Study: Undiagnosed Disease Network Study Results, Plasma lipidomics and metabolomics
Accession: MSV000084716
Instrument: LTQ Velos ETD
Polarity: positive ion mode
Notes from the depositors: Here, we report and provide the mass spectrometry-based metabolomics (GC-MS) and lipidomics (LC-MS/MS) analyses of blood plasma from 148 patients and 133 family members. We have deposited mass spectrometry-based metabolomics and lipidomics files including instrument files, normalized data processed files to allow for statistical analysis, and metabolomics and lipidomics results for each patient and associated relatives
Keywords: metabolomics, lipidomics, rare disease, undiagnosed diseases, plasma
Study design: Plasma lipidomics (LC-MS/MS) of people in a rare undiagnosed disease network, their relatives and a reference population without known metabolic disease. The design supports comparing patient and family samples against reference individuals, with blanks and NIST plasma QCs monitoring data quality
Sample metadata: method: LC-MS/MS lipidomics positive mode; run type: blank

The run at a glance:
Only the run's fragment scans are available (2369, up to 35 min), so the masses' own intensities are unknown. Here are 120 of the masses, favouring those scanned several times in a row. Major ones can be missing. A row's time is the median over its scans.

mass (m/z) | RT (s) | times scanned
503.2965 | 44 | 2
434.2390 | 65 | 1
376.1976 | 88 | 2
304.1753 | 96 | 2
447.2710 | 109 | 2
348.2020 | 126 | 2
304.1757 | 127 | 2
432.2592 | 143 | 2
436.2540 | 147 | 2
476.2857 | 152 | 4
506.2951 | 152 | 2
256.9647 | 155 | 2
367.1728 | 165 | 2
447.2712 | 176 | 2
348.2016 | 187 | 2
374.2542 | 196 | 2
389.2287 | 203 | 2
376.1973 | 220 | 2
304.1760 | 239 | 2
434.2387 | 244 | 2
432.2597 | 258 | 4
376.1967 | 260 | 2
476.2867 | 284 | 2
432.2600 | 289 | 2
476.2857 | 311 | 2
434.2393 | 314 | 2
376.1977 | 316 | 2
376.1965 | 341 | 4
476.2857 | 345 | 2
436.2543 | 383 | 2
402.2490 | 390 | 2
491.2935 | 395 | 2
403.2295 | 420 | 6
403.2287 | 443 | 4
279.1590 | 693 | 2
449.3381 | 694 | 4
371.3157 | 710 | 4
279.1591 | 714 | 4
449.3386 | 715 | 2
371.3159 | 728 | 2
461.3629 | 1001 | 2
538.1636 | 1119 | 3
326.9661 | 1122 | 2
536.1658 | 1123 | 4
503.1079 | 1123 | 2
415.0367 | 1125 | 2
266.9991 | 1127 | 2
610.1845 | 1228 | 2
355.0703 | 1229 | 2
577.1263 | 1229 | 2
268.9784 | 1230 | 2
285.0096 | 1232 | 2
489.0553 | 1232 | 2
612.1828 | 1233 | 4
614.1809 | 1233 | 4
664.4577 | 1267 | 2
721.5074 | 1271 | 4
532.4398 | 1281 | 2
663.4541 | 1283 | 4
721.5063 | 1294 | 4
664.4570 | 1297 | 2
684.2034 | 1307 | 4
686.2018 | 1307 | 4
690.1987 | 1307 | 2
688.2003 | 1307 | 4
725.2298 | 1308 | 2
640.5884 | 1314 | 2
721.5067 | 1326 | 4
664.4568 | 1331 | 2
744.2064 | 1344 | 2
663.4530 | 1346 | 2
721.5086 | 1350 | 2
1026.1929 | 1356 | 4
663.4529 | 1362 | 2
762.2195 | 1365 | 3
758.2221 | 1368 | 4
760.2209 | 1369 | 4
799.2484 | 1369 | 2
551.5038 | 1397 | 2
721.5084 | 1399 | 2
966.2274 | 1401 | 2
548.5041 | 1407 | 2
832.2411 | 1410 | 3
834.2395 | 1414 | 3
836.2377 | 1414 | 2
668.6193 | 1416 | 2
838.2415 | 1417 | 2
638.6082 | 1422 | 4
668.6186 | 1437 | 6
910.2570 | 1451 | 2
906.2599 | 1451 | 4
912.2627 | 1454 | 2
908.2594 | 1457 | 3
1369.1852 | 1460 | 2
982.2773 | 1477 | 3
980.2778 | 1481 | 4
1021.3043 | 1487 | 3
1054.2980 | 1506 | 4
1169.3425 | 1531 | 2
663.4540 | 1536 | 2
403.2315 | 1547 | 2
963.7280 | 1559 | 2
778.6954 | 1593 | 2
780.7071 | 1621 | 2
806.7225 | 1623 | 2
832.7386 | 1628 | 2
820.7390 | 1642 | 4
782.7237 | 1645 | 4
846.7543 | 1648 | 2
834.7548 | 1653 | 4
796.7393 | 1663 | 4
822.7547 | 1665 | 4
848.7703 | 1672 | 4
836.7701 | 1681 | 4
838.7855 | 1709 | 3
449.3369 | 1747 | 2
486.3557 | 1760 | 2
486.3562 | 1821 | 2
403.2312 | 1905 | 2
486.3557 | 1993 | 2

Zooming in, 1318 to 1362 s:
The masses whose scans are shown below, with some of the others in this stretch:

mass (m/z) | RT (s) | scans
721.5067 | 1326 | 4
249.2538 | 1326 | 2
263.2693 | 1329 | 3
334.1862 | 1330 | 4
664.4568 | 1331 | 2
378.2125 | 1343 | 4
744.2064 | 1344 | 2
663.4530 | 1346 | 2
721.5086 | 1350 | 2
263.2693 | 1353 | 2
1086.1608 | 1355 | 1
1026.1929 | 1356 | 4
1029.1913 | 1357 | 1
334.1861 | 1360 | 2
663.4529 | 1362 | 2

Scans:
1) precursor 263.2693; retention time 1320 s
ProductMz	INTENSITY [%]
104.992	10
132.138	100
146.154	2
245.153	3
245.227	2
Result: Ion formula probably C14H35N2O2+. Estimated probability 0.74.
Assigned peaks:
  m/z 132.138 C7H18NO+

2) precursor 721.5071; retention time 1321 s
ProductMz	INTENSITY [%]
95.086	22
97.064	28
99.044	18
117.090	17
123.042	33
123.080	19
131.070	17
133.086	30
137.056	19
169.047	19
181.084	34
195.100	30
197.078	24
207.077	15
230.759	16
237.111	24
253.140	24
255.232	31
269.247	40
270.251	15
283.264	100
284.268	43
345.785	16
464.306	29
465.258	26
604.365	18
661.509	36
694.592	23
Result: Small ions: 133.086 C6H13O3+, 99.044 C5H7O2+, 95.086 C7H11+. Commonly read as 133.086 (polyethylene glycol unit), though other structures fit.

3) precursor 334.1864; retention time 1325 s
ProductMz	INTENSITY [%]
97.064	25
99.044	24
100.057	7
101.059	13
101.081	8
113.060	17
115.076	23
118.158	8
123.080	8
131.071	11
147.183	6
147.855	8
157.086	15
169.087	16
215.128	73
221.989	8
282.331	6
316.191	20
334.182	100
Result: Ion formula probably C15H28NO7+. A better scan would help confirm this. Estimated probability 0.70.
Assigned peaks:
  m/z 215.128 C11H19O4+
  m/z 157.086 C8H13O3+
  m/z 131.071 C6H11O3+
  m/z 123.080 C8H11O+
  m/z 115.076 C6H11O2+
  m/z 113.060 C6H9O2+
  m/z 101.059 C5H9O2+
  m/z 99.044 C5H7O2+
  m/z 97.064 C6H9O+

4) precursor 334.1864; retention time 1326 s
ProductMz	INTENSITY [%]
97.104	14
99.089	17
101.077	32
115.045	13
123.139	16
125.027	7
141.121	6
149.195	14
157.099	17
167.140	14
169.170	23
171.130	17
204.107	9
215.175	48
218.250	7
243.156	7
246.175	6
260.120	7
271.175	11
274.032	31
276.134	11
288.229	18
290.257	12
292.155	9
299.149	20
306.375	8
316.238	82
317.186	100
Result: Ion formula probably C15H28NO7+. A better scan would help confirm this.

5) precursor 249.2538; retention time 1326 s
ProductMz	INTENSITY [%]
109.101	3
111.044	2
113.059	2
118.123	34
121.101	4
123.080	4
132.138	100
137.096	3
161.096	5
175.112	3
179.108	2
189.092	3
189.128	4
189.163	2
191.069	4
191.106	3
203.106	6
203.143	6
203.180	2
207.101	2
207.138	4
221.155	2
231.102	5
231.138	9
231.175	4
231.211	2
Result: Small ions: 132.138 C7H18NO+, 118.123 C6H16NO+.

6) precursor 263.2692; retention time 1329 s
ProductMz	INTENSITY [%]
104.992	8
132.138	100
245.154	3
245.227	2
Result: Ion formula probably C14H35N2O2+. Estimated probability 0.74.
Assigned peaks:
  m/z 132.138 C7H18NO+

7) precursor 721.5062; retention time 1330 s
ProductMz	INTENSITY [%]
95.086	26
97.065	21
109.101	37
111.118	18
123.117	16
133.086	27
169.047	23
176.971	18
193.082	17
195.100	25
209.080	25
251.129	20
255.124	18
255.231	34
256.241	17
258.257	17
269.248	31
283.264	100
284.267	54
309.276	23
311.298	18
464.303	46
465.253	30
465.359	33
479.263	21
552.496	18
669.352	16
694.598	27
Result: Small ions: 133.086 C6H13O3+, 123.117 C9H15+, 109.101 C8H13+, 97.065 C6H9O+, 95.086 C7H11+. Commonly read as 133.086 (polyethylene glycol unit), though other structures fit.

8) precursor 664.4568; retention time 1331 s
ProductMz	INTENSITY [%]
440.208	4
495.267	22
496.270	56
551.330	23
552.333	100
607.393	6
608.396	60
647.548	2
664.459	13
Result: Ion formula probably C42H64O4P+. What was isolated is the M+1 isotope of that ion.

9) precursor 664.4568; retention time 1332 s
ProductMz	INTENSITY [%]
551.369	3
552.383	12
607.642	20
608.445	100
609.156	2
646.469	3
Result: Ion formula probably C42H64O4P+. What was isolated is the M+1 isotope of that ion.

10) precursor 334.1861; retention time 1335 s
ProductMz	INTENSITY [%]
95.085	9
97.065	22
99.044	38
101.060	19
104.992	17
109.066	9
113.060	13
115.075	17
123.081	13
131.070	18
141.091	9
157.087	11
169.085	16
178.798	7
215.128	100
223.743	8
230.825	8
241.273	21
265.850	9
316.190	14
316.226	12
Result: Ion formula probably C15H28NO7+. A better scan would help confirm this. Estimated probability 0.70.
Assigned peaks:
  m/z 215.128 C11H19O4+
  m/z 141.091 C8H13O2+
  m/z 131.070 C6H11O3+
  m/z 123.081 C8H11O+
  m/z 115.075 C6H11O2+
  m/z 113.060 C6H9O2+
  m/z 109.066 C7H9O+
  m/z 101.060 C5H9O2+
  m/z 99.044 C5H7O2+
  m/z 97.065 C6H9O+

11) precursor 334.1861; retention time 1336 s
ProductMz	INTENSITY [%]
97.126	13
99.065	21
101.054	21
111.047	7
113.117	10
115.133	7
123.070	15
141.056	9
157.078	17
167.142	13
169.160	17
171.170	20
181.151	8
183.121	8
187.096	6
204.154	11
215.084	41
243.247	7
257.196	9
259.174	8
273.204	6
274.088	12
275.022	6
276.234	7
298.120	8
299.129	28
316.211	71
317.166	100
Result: Ion formula probably C15H28NO7+. A better scan would help confirm this.

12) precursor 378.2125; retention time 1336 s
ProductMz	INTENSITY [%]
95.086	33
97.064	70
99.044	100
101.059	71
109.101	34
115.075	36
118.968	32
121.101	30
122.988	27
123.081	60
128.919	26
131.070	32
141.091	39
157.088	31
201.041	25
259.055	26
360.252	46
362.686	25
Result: Ion formula probably C17H32NO8+. A better scan would help confirm this. Estimated probability 0.77.
Assigned peaks:
  m/z 157.088 C11H11N+•
  m/z 141.091 C8H13O2+
  m/z 131.070 C6H11O3+
  m/z 123.081 C8H11O+
  m/z 121.101 C9H13+
  m/z 115.075 C6H11O2+
  m/z 109.101 C8H13+
  m/z 101.059 C5H9O2+
  m/z 99.044 C5H7O2+
  m/z 97.064 C6H9O+
  m/z 95.086 C7H11+

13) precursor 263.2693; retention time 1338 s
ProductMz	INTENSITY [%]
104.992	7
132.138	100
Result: Ion formula probably C14H35N2O2+. Estimated probability 0.74.
Assigned peaks:
  m/z 132.138 C7H18NO+

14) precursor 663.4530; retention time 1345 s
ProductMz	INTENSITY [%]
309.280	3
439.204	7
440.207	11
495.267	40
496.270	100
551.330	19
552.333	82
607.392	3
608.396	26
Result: Likely Tris(2,4-di-tert-butylphenyl)phosphate, CC(C)(C)c1ccc(OP(=O)(Oc2ccc(C(C)(C)C)cc2C(C)(C)C)Oc2ccc(C(C)(C)C)cc2C(C)(C)C)c(C(C)(C)C)c1 (C42H63O4P, [M+H]+).

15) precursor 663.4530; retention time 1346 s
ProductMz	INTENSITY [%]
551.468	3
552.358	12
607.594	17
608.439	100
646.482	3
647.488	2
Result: Ion formula probably C42H64O4P+. A better scan would help confirm this.

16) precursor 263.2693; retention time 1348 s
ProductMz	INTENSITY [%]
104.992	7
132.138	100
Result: Ion formula probably C14H35N2O2+. Estimated probability 0.74.
Assigned peaks:
  m/z 132.138 C7H18NO+

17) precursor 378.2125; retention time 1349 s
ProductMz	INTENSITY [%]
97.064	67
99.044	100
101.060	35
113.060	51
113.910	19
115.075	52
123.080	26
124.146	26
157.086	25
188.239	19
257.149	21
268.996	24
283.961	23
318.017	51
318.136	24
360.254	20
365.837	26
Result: Ion formula probably C17H32NO8+. Estimated probability 0.71.
Assigned peaks:
  m/z 157.086 C8H13O3+
  m/z 123.080 C8H11O+
  m/z 115.075 C6H11O2+
  m/z 113.060 C6H9O2+
  m/z 101.060 C5H9O2+
  m/z 99.044 C5H7O2+
  m/z 97.064 C6H9O+

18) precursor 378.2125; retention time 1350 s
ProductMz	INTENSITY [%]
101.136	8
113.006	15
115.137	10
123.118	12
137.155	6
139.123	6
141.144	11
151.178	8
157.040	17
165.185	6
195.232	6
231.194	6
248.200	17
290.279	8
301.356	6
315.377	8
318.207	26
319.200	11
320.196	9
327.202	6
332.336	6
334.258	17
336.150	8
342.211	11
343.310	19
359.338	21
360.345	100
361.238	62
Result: Ion formula probably C17H32NO8+. A better scan would help confirm this.

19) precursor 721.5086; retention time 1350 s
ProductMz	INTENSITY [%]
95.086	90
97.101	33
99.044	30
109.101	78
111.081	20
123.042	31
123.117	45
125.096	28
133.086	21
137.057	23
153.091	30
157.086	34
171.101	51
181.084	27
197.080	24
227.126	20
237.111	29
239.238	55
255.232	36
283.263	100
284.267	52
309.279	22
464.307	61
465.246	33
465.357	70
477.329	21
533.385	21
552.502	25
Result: Small ions: 157.086 C8H13O3+, 133.086 C6H13O3+, 125.096 C8H13O+, 123.117 C9H15+, 111.081 C7H11O+, 109.101 C8H13+, 99.044 C5H7O2+, 97.101 C7H13+, 95.086 C7H11+. Commonly read as 133.086 (polyethylene glycol unit), though other structures fit.

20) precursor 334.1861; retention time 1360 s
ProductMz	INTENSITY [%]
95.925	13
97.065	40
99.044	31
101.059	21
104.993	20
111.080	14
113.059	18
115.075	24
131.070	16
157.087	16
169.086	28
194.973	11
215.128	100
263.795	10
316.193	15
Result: Ion formula probably C15H28NO7+. This spectrum alone may not be enough to confirm it. Estimated probability 0.82.
Assigned peaks:
  m/z 215.128 C11H19O4+
  m/z 169.086 C9H13O3+
  m/z 131.070 C6H11O3+
  m/z 115.075 C6H11O2+
  m/z 113.059 C6H9O2+
  m/z 111.080 C7H11O+
  m/z 101.059 C5H9O2+
  m/z 99.044 C5H7O2+
  m/z 97.065 C6H9O+

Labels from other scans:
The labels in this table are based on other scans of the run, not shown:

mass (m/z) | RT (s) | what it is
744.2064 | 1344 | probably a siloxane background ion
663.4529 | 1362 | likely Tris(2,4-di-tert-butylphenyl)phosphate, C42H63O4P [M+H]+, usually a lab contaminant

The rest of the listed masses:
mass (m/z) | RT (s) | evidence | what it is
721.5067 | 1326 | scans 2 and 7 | no label
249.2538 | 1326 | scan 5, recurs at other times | no label (perhaps background, or a peak's tail)
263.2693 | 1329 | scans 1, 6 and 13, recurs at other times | tentatively C14H35N2O2+ (perhaps background, or a peak's tail)
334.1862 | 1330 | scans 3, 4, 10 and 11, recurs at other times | tentatively C15H28NO7+ (perhaps background, or a peak's tail)
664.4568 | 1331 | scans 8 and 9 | perhaps an isotope peak of C42H64O4P+
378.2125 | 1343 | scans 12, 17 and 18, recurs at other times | tentatively C17H32NO8+ (perhaps background, or a peak's tail)
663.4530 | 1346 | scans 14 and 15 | likely Tris(2,4-di-tert-butylphenyl)phosphate, C42H63O4P [M+H]+, usually a lab contaminant
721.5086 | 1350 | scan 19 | no label
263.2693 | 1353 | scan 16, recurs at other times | tentatively C14H35N2O2+ (perhaps background, or a peak's tail)
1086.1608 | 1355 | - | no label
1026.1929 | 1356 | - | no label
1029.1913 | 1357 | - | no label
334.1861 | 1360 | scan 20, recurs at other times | tentatively C15H28NO7+ (perhaps background, or a peak's tail)